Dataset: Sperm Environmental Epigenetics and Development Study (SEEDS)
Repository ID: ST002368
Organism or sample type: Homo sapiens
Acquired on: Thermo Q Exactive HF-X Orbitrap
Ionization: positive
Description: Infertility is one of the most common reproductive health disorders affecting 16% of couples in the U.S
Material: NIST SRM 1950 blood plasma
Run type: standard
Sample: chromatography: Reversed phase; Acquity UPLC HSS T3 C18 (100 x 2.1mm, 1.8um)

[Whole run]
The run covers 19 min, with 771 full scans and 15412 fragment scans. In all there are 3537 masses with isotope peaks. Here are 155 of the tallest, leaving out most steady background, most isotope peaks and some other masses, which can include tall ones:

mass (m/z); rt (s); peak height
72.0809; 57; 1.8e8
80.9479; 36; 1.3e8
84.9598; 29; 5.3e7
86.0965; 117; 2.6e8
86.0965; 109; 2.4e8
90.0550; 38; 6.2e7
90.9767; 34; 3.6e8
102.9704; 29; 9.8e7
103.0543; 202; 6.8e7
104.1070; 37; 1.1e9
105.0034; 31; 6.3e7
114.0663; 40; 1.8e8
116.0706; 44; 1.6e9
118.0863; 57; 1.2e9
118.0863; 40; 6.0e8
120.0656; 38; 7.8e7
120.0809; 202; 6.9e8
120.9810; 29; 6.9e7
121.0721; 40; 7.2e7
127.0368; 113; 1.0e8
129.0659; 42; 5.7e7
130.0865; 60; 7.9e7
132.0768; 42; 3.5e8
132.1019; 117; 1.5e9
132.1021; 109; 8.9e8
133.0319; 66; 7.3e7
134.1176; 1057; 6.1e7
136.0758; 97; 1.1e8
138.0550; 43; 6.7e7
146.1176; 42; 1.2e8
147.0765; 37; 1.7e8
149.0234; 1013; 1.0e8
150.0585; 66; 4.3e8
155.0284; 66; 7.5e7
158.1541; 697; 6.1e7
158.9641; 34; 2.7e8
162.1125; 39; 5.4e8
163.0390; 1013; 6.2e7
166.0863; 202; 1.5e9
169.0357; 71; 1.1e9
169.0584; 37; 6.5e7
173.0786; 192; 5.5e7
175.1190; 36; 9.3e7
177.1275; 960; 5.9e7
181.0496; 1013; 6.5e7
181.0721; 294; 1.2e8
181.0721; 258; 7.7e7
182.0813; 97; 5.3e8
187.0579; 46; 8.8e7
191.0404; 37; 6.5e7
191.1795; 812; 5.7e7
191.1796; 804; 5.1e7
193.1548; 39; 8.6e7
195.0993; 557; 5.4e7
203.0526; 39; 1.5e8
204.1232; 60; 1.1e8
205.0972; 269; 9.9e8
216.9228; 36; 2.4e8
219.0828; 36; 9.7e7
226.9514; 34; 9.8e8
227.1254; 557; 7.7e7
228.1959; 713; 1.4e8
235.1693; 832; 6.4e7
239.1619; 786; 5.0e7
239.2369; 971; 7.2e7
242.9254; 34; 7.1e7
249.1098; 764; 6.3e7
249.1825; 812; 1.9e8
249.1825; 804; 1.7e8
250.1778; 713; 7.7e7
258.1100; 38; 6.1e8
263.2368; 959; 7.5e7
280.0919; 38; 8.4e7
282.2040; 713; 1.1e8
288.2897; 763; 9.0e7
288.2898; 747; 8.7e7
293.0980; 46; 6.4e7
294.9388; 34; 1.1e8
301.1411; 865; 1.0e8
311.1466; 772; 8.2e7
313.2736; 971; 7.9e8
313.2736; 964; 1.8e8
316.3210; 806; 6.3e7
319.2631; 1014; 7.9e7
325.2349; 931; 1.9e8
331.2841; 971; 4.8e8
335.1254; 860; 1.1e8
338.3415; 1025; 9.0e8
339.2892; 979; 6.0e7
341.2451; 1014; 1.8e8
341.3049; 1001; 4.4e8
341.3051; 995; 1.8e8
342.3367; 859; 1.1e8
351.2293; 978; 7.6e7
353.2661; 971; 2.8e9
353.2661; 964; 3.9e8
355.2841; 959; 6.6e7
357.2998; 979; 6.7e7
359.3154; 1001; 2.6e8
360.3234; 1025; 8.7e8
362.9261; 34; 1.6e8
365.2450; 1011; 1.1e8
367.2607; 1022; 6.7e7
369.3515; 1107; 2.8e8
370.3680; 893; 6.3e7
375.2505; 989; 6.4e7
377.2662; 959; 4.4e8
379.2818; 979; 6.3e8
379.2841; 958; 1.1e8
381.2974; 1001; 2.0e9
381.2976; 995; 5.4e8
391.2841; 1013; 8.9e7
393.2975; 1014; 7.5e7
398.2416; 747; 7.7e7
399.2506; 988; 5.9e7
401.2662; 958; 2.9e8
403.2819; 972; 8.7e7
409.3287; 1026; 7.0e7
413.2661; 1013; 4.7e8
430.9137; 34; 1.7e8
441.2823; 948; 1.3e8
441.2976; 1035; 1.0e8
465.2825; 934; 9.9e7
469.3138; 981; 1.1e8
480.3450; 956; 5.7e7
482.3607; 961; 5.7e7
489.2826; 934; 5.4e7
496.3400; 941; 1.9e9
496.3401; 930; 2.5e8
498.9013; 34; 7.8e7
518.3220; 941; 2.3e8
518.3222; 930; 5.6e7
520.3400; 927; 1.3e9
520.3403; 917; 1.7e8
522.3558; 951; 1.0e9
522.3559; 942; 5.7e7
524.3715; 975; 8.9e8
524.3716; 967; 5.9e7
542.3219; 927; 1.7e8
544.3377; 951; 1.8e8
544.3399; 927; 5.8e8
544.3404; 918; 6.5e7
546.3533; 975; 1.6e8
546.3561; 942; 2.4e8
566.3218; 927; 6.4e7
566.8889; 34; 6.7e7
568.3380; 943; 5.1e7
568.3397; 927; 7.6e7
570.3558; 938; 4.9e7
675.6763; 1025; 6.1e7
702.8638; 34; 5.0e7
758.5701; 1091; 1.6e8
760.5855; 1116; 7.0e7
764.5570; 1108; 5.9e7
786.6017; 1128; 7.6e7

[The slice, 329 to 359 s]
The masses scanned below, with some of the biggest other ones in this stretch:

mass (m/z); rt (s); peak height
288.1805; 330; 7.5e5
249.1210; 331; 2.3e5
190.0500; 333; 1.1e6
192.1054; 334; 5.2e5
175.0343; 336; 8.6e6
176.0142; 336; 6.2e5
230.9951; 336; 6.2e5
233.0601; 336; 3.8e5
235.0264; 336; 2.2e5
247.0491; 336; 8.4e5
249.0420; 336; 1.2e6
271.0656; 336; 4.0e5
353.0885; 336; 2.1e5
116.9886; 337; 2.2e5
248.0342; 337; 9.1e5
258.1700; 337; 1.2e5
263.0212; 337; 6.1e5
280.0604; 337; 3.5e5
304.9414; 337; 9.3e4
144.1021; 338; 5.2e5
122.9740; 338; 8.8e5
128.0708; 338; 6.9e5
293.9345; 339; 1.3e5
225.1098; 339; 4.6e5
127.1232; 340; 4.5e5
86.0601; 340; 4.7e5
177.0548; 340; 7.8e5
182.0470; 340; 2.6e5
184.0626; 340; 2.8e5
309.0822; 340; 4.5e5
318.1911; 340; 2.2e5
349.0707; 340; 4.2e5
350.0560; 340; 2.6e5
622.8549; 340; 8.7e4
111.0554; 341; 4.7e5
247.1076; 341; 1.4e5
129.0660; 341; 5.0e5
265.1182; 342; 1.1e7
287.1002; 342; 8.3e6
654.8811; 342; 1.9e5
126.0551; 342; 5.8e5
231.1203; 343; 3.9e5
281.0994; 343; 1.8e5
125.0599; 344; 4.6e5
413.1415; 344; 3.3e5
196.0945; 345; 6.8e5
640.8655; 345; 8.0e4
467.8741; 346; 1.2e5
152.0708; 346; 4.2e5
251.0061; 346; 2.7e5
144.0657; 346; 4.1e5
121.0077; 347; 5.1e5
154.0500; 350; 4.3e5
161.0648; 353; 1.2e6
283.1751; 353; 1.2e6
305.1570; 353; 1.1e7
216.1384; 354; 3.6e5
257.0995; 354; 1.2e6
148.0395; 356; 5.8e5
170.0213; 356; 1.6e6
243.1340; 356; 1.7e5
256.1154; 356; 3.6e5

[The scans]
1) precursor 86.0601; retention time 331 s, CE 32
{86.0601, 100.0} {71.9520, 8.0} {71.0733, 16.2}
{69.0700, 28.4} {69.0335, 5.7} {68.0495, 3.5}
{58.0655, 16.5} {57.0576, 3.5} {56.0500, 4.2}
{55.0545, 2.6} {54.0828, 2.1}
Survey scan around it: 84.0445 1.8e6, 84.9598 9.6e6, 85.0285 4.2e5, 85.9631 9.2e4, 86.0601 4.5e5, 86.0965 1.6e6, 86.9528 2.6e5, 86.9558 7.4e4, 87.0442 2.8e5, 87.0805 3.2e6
Ion formula C4H8NO+; adduct and structure open. May be an in-source fragment. The spectrum may be mixed.

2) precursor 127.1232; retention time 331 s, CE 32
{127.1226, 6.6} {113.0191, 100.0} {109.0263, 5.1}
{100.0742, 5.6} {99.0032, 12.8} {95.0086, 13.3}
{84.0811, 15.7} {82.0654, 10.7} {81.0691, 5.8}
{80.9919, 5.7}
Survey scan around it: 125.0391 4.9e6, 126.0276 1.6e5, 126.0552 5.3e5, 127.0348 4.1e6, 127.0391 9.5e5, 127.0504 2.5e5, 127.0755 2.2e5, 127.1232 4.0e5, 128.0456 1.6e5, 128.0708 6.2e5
Fragments with one fitting formula: 84.0811 C5H10N+, 82.0654 C5H8N+. Formula: undetermined. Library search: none. The spectrum may be mixed.

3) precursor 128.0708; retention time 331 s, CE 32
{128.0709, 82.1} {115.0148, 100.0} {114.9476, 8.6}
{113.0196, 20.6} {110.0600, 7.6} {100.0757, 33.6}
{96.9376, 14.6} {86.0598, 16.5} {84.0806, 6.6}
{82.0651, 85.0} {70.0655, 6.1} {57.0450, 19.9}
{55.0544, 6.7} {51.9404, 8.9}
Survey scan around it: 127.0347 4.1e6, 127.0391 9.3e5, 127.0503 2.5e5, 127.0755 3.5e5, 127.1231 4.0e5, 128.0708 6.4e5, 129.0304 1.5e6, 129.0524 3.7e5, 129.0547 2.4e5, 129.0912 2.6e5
Ion formula C6H10NO2+; adduct and structure open. The spectrum may be mixed.

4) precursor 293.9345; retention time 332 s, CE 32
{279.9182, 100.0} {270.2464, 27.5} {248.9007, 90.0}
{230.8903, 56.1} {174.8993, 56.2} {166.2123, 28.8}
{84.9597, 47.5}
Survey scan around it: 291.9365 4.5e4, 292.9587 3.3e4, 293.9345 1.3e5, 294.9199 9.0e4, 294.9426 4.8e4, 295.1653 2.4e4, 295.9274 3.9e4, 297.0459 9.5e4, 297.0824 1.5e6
Reads as inorganic or metal-containing ion.

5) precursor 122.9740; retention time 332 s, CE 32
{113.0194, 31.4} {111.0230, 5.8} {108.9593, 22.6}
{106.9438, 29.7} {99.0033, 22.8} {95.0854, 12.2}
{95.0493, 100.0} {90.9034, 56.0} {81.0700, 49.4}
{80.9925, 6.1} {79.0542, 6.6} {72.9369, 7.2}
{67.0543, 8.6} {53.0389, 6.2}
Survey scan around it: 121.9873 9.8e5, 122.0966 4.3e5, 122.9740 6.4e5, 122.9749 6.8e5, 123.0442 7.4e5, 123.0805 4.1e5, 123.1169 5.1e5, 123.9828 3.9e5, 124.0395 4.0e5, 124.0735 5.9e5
Formula: undetermined. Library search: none. The spectrum may be mixed.

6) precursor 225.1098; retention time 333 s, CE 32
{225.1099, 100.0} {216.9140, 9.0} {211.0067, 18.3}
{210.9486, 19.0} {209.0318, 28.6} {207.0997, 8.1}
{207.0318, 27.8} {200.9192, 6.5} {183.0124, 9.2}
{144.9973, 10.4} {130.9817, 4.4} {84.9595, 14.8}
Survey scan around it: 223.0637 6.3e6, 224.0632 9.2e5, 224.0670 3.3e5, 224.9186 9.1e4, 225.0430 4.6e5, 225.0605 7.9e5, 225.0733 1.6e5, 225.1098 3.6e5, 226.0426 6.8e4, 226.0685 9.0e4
Tentative composition C10H18NaO4+. The call may need more than this one scan. The spectrum may be mixed.

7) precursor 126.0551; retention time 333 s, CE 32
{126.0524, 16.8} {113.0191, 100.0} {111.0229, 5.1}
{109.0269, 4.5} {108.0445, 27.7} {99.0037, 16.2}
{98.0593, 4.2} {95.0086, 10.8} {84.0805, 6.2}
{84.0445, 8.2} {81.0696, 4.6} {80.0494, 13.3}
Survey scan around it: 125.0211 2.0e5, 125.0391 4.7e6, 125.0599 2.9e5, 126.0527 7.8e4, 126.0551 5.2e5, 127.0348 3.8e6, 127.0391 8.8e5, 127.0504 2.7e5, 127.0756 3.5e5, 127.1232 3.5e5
Tentative composition C6H8NO2+. Some main peaks are unassigned, so the spectrum may be mixed. The spectrum may be mixed.

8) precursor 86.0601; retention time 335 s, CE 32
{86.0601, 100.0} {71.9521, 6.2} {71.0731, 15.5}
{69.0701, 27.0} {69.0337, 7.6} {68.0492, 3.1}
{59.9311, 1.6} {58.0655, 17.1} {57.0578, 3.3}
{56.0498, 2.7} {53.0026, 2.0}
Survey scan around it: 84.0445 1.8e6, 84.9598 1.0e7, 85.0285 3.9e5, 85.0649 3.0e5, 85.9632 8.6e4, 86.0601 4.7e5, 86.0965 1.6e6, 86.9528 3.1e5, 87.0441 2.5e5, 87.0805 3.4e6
C4H8NO+; most likely C4H7NO as [M+H]+. No structure assigned. The spectrum may be mixed.

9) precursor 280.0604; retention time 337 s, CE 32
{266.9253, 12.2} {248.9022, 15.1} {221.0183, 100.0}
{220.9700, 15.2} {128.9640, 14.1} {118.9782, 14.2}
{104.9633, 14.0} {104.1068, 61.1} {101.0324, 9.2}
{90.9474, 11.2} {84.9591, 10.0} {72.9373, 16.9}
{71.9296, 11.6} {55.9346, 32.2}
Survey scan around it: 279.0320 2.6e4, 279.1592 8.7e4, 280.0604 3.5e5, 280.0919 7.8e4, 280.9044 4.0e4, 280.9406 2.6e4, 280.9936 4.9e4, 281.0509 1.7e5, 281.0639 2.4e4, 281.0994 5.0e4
Reads as inorganic or metal-containing ion.

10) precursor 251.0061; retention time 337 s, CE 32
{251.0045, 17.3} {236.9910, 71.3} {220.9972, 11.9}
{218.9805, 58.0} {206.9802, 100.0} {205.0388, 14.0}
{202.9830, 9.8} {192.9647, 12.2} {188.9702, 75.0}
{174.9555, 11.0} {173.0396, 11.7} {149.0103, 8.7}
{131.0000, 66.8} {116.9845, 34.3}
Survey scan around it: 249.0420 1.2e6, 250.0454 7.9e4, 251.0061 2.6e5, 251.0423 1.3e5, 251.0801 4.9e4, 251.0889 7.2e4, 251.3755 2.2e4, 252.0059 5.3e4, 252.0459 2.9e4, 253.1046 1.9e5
Reads as inorganic or metal-containing ion. The spectrum may be mixed.

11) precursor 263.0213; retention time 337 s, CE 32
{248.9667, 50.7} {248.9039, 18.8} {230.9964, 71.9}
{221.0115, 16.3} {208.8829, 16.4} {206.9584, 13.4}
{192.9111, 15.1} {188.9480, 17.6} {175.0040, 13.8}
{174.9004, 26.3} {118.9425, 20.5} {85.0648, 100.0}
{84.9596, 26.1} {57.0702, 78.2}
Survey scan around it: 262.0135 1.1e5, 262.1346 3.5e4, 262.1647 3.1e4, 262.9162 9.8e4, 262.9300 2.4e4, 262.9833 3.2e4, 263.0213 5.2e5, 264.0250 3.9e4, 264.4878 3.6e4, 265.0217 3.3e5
Precursor loses C2H2O to 221.0115, C4H8 to 206.9584. Fragments with one fitting formula: 85.0648 C5H9O+, 57.0702 C4H9+. Formula: undetermined. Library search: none.

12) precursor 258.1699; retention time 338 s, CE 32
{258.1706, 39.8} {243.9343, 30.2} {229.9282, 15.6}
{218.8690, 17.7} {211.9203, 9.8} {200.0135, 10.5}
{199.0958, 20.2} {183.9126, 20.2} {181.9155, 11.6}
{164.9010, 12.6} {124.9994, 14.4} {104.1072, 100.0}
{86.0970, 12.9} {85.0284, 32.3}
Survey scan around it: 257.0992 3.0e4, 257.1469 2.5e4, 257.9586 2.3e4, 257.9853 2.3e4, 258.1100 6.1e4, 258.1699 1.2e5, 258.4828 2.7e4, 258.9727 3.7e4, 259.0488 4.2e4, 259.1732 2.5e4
Ion formula C13H24NO4+; adduct and structure open. Class: Fatty Acyls. A better scan would help confirm this. The spectrum may be mixed.
Fragment ions:
  85.0284: C4H5O2+
  86.0970: C5H12N+
  104.1072: C5H14NO+
  199.0958: C10H15O4+
  258.1706: C13H24NO4+ precursor

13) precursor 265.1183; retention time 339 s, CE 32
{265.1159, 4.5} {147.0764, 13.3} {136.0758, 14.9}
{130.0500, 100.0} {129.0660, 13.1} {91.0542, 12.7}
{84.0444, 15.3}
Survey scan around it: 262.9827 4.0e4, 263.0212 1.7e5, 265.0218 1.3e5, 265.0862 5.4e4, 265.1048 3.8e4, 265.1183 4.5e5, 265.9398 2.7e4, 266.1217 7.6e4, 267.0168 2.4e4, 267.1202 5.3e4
[M+H]+ of Phenylacetylglutamine (C13H16N2O4); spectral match. C(=O)(Cc1ccccc1)NC(CCC(N)=O)C(=O)O. Compound class: Carboxylic acids and derivatives.
Fragment ions:
  84.0444: C4H6NO+
  91.0542: C7H7+ benzyl/tropylium
  129.0660: C5H9N2O2+
  130.0500: C5H8NO3+
  136.0758: C8H10NO+
  147.0764: C5H11N2O3+
  265.1159: C13H17N2O4+ precursor

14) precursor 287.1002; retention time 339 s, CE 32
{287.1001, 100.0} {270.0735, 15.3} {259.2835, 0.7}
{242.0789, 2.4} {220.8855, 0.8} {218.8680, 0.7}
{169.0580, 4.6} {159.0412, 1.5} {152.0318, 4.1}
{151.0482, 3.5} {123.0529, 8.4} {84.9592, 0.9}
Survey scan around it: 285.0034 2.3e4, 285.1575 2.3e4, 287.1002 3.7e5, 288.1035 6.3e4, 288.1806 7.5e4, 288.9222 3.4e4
Appears at about the same time as scan 13, and together they fit one molecule, C13H16N2O4, as [M+H]+ there and [M+Na]+ here. Neutral formula C13H16N2O4 ([M+Na]+); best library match Phenylacetylglutamine, SMILES NC(=O)CCC(NC(=O)Cc1ccccc1)C(=O)O. (Carboxylic acids and derivatives).
Fragment ions:
  123.0529: C4H8N2NaO+
  151.0482: C5H8N2NaO2+
  152.0318: C5H7NNaO3+
  169.0580: C5H10N2NaO3+
  270.0735: C13H13NNaO4+
  287.1001: C13H16N2NaO4+ precursor

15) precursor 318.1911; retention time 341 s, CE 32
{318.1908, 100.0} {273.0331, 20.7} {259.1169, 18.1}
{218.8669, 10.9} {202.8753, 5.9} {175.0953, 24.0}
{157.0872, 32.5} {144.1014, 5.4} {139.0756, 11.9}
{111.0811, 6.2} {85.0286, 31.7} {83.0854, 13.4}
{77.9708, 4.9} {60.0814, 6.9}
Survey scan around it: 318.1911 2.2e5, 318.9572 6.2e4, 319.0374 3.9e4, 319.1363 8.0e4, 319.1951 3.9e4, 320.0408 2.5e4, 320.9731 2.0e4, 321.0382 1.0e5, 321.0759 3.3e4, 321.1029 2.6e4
Level 3: CAR 8:1;O2 | C15H27NO6 | [M+H]+.
Fragment ions:
  60.0814: C3H10N+
  83.0854: C6H11+
  85.0286: C4H5O2+
  111.0811: C7H11O+
  139.0756: C8H11O2+
  144.1014: C7H14NO2+
  259.1169: C12H19O6+
  318.1908: C15H28NO6+ precursor

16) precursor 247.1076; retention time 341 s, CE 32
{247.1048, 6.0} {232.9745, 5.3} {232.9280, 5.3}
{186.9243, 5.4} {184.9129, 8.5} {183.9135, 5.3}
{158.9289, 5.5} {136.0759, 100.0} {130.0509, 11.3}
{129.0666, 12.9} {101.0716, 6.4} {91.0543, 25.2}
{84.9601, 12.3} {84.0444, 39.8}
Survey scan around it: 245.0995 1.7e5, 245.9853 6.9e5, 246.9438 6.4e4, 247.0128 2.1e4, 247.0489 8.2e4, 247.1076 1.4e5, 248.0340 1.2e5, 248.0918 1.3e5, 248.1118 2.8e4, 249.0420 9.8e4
[M+H-H2O]+ of C13H16N2O4; best candidate, uncertain: Phenylacetylglutamine, NC(=O)CCC(NC(=O)Cc1ccccc1)C(=O)O. This ion alone may not settle the call. The spectrum may be mixed.
Fragment ions:
  84.0444: C4H6NO+
  91.0543: C7H7+
  101.0716: C4H9N2O+
  129.0666: C5H9N2O2+
  130.0509: C5H8NO3+
  136.0759: C8H10NO+

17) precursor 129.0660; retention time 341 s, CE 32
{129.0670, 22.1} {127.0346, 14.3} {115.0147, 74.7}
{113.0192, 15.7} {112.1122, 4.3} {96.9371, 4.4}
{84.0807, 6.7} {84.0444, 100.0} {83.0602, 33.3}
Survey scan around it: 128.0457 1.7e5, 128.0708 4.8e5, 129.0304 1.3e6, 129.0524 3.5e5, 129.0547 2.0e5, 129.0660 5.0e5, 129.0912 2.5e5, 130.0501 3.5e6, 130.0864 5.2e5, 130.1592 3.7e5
[M+H-H2O]+ of C5H10N2O3; best candidate, uncertain: Glutamine, NC(=O)CCC(N)C(=O)O. The spectrum may be mixed.
Chance of each structure for C5H10N2O3 [M+H-H2O]+:
  65% Glutamine, NC(=O)CCC(N)C(=O)O
  35% none of these
Fragment ions:
  83.0602: C4H7N2+
  84.0444: C4H6NO+
  129.0670: C5H9N2O2+ precursor

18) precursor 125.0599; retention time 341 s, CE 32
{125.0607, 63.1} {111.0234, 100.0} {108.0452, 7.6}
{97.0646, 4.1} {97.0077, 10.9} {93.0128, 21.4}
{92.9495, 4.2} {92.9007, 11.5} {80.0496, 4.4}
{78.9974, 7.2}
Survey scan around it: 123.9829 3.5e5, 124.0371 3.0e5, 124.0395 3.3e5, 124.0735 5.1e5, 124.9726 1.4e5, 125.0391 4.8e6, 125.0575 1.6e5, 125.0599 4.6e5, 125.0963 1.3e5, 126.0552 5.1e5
Tentative composition C7H9O2+. The call may need more than this one scan. Some main peaks are unassigned, so the spectrum may be mixed. The spectrum may be mixed.

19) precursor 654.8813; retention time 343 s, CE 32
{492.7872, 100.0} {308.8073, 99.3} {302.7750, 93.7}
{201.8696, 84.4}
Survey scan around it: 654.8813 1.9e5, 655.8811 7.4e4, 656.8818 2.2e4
Reads as inorganic or metal-containing ion.

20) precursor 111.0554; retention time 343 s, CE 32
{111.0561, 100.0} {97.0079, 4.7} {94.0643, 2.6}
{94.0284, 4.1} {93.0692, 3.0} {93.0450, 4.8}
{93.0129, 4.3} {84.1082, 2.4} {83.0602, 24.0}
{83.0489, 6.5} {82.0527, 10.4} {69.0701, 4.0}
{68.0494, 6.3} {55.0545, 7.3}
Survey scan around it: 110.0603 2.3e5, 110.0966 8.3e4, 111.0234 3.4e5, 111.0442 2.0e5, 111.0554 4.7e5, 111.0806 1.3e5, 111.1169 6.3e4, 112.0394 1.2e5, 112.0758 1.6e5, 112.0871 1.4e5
C5H7N2O+; most likely C5H6N2O as [M+H]+. No structure assigned. The spectrum may be mixed.
Chance of each structure for C5H6N2O [M+H]+:
  25% Imidazole-4-acetaldehyde, O=CCc1c[nH]cn1
  75% none of these
Fragment ions:
  55.0545: C4H7+
  68.0494: C4H6N+
  83.0602: C4H7N2+
  93.0450: C5H5N2+
  94.0284: C5H4NO+
  111.0561: C5H7N2O+ precursor

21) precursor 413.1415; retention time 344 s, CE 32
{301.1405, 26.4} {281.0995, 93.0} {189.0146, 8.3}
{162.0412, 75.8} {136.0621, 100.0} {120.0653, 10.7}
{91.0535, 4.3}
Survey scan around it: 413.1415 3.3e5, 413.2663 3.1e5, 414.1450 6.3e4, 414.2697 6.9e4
Likely N6-Threonylcarbamoyladenosine, CC(O)C(NC(=O)Nc1ncnc2c1ncn2C1OC(CO)C(O)C1O)C(=O)O (C15H20N6O8, [M+H]+). Class: Purine nucleosides.
Chance of each structure for C15H20N6O8 [M+H]+:
  75% N6-Threonylcarbamoyladenosine, CC(O)C(NC(=O)Nc1ncnc2c1ncn2C1OC(CO)C(O)C1O)C(=O)O
  25% none of these
Fragment ions:
  91.0535: C7H7+
  120.0653: C4H10NO3+
  136.0621: C5H6N5+ protonated adenine
  162.0412: C6H4N5O+
  189.0146: C5H5N2O6+
  281.0995: C10H13N6O4+

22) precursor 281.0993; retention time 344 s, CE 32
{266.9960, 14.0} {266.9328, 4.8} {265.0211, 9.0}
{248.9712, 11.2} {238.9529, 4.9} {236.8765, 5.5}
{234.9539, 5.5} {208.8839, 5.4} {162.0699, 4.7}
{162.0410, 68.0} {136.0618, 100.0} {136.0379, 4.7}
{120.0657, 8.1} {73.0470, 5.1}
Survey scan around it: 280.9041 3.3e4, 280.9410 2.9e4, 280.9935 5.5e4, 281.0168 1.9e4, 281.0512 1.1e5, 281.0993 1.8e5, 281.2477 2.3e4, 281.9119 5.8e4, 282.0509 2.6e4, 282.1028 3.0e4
C10H13N6O4+; most likely C10H12N6O4 as [M+H]+. No structure assigned.
Chance of each structure for C10H12N6O4 [M+H]+:
  48% 3-hydroxy-2-(7H-purin-6-ylcarbamoylamino)butanoic acid, CC(O)C(NC(=O)Nc1ncnc2nc[nH]c12)C(=O)O
  52% none of these
Fragment ions:
  120.0657: C4H10NO3+
  136.0618: C5H6N5+
  162.0410: C6H4N5O+

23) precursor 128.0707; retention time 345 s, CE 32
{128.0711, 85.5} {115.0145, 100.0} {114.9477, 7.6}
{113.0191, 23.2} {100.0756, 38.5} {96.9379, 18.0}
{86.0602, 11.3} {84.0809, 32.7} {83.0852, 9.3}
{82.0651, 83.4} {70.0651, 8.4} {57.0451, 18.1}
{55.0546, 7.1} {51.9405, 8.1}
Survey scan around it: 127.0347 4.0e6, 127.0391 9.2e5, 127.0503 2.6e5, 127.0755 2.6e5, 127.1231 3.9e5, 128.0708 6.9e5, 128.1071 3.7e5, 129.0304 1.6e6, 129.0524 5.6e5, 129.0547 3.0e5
Ion formula C6H10NO2+; adduct and structure open. Class: Carboxylic acids and derivatives. The spectrum may be mixed.
Chance of each structure:
  12% 2,3,4,5-tetrahydropyridine-2-carboxylic acid, O=C(O)C1CCCC=N1 as [M+H]+
  6% O=C(O)C1CCC(O)CN1 as [M+H-H2O]+
  4% Allysine, NC(CCCC=O)C(=O)O as [M+H-H2O]+
  78% none of these
Fragment ions:
  55.0546: C4H7+
  70.0651: C4H8N+
  82.0651: C5H8N+
  84.0809: C5H10N+
  86.0602: C4H8NO+
  100.0756: C5H10NO+
  128.0711: C6H10NO2+ precursor

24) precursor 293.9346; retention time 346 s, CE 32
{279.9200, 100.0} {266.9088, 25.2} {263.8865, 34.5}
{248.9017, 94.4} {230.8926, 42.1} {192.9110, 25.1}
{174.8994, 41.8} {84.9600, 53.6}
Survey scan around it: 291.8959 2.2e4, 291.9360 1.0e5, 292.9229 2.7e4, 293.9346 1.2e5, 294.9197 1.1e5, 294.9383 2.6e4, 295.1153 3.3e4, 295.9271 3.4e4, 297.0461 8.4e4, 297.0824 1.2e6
Reads as inorganic or metal-containing ion.

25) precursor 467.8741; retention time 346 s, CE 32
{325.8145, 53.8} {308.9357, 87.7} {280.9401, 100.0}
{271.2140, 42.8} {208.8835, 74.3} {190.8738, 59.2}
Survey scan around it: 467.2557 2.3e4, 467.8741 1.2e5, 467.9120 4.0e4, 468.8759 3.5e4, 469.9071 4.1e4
Reads as inorganic or metal-containing ion.

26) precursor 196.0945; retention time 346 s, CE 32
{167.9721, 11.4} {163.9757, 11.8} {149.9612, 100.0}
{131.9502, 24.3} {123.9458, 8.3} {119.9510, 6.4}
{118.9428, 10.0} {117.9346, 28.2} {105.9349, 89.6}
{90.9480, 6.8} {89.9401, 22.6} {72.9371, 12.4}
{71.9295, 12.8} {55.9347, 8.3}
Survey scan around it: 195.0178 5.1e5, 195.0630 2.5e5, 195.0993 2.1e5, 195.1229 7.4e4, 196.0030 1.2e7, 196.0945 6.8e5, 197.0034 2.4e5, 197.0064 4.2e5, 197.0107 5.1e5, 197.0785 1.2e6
Reads as inorganic or metal-containing ion. The spectrum may be mixed.

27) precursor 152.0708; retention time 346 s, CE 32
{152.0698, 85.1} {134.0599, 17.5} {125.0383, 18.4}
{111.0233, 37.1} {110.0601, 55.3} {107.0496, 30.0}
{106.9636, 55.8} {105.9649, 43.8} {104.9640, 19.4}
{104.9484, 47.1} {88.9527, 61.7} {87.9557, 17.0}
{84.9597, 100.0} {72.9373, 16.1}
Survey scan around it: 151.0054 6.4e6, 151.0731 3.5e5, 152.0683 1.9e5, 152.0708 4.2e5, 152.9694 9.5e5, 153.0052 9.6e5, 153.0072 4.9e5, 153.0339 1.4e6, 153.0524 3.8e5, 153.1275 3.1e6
C8H10NO2+; most likely C8H9NO2 as [M+H]+. No structure assigned. Some main peaks are unassigned, so the spectrum may be mixed. The spectrum may be mixed.

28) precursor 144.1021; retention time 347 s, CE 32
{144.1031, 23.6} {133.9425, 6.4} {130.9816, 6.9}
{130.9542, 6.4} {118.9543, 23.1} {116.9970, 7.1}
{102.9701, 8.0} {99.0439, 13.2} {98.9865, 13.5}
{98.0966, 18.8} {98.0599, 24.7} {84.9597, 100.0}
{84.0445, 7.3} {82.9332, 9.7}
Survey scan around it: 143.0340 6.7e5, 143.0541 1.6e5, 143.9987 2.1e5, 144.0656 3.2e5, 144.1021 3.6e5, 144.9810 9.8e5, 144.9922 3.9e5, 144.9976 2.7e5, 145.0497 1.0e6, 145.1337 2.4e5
Ion formula C7H14NO2+; adduct and structure open. The spectrum may be mixed.

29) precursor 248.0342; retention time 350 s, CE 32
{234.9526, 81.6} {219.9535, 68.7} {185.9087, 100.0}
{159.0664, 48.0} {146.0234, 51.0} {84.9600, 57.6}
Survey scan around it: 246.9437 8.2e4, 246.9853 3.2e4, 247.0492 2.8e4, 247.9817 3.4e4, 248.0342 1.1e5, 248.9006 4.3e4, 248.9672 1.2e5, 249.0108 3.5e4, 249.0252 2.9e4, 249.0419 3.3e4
Reads as inorganic or metal-containing ion.

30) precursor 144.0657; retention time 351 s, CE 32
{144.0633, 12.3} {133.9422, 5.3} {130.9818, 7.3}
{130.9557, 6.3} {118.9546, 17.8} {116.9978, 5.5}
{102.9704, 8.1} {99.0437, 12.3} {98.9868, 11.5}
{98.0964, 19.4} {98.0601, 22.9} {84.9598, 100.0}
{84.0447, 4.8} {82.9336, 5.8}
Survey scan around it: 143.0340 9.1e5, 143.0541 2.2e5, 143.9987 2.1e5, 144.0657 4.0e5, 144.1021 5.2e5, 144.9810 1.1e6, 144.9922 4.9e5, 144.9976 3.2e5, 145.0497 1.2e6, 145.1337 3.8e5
Tentative composition C6H10NO3+. This ion alone may not settle the call. Some main peaks are unassigned, so the spectrum may be mixed. The spectrum may be mixed.

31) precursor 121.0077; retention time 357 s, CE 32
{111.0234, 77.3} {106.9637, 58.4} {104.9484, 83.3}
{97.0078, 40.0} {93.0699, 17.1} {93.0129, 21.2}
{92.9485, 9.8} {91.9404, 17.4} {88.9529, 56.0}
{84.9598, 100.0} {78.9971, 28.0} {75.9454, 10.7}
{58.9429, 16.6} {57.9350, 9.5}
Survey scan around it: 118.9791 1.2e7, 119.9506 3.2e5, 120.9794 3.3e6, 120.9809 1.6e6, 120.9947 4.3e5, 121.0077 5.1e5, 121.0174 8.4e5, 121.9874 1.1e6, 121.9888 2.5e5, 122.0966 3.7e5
Reads as inorganic or metal-containing ion. The spectrum may be mixed.

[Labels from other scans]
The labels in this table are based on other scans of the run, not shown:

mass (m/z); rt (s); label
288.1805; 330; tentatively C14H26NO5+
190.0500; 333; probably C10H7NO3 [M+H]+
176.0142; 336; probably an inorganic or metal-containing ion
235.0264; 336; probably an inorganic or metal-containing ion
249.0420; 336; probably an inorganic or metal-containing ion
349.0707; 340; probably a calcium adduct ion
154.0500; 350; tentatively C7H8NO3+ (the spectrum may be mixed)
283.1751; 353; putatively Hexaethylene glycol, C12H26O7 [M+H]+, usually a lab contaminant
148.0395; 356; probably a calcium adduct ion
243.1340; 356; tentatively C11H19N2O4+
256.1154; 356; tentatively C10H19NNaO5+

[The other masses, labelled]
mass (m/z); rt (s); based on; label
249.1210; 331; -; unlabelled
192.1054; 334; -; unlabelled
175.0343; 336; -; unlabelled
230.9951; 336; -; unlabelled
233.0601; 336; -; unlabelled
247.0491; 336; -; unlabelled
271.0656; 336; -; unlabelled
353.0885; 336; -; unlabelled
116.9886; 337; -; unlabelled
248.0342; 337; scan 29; probably an inorganic or metal-containing ion
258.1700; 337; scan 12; probably C13H24NO4+ (the spectrum may be mixed)
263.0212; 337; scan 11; unlabelled
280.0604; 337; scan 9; probably an inorganic or metal-containing ion
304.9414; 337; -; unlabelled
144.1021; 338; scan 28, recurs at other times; probably C7H14NO2+ (the spectrum may be mixed) (perhaps background, or a peak's tail)
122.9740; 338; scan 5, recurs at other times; unlabelled (perhaps background, or a peak's tail)
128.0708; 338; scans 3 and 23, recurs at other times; probably C6H10NO2+ (the spectrum may be mixed) (perhaps background, or a peak's tail)
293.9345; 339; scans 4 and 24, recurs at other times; probably an inorganic or metal-containing ion (perhaps background, or a peak's tail)
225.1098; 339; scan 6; tentatively C10H18NaO4+ (the spectrum may be mixed)
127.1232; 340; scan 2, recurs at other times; unlabelled (perhaps background, or a peak's tail)
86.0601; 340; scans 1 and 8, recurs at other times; probably C4H7NO [M+H]+ (the spectrum may be mixed) (perhaps background, or a peak's tail)
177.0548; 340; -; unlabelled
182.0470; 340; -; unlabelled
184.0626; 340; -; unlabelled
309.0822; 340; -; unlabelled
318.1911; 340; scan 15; CAR 8:1;O2, C15H27NO6 [M+H]+
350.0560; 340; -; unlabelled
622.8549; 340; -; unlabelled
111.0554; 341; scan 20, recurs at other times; probably C5H6N2O [M+H]+ (the spectrum may be mixed) (perhaps background, or a peak's tail)
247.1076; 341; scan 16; tentatively Phenylacetylglutamine, C13H16N2O4 [M+H-H2O]+ (the spectrum may be mixed)
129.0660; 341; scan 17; tentatively Glutamine, C5H10N2O3 [M+H-H2O]+ (the spectrum may be mixed)
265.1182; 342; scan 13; putatively Phenylacetylglutamine, C13H16N2O4 [M+H]+
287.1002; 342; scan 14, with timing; probably [M+Na]+ of the molecule that gives 265.1182 (putatively Phenylacetylglutamine)
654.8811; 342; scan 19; probably an inorganic or metal-containing ion
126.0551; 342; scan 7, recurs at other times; tentatively C6H8NO2+ (the spectrum may be mixed) (perhaps background, or a peak's tail)
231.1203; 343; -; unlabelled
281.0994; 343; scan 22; probably C10H12N6O4 [M+H]+
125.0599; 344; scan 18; tentatively C7H9O2+ (the spectrum may be mixed)
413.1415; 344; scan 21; likely N6-Threonylcarbamoyladenosine, C15H20N6O8 [M+H]+
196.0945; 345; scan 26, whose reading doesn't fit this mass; unlabelled
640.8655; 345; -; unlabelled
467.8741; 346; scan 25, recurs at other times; probably an inorganic or metal-containing ion (perhaps background, or a peak's tail)
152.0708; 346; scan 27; probably C8H9NO2 [M+H]+ (the spectrum may be mixed)
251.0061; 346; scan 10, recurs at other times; probably an inorganic or metal-containing ion (perhaps background, or a peak's tail)
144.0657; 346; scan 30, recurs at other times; tentatively C6H10NO3+ (the spectrum may be mixed) (perhaps background, or a peak's tail)
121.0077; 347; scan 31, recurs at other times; probably an inorganic or metal-containing ion (perhaps background, or a peak's tail)
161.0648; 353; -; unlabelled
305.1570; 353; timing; probably [M+Na]+ of the molecule that gives 283.1751 (putatively Hexaethylene glycol), usually a lab contaminant
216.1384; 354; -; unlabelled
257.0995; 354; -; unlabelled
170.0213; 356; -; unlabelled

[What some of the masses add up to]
- At 342 s, 2 masses probably come from one molecule, putatively Phenylacetylglutamine (C13H16N2O4): 265.1182 [M+H]+ and 287.1002 [M+Na]+.
- At 353 s, 2 masses probably come from one molecule, putatively Hexaethylene glycol (C12H26O7), usually a lab contaminant: 283.1751 [M+H]+ and 305.1570 [M+Na]+.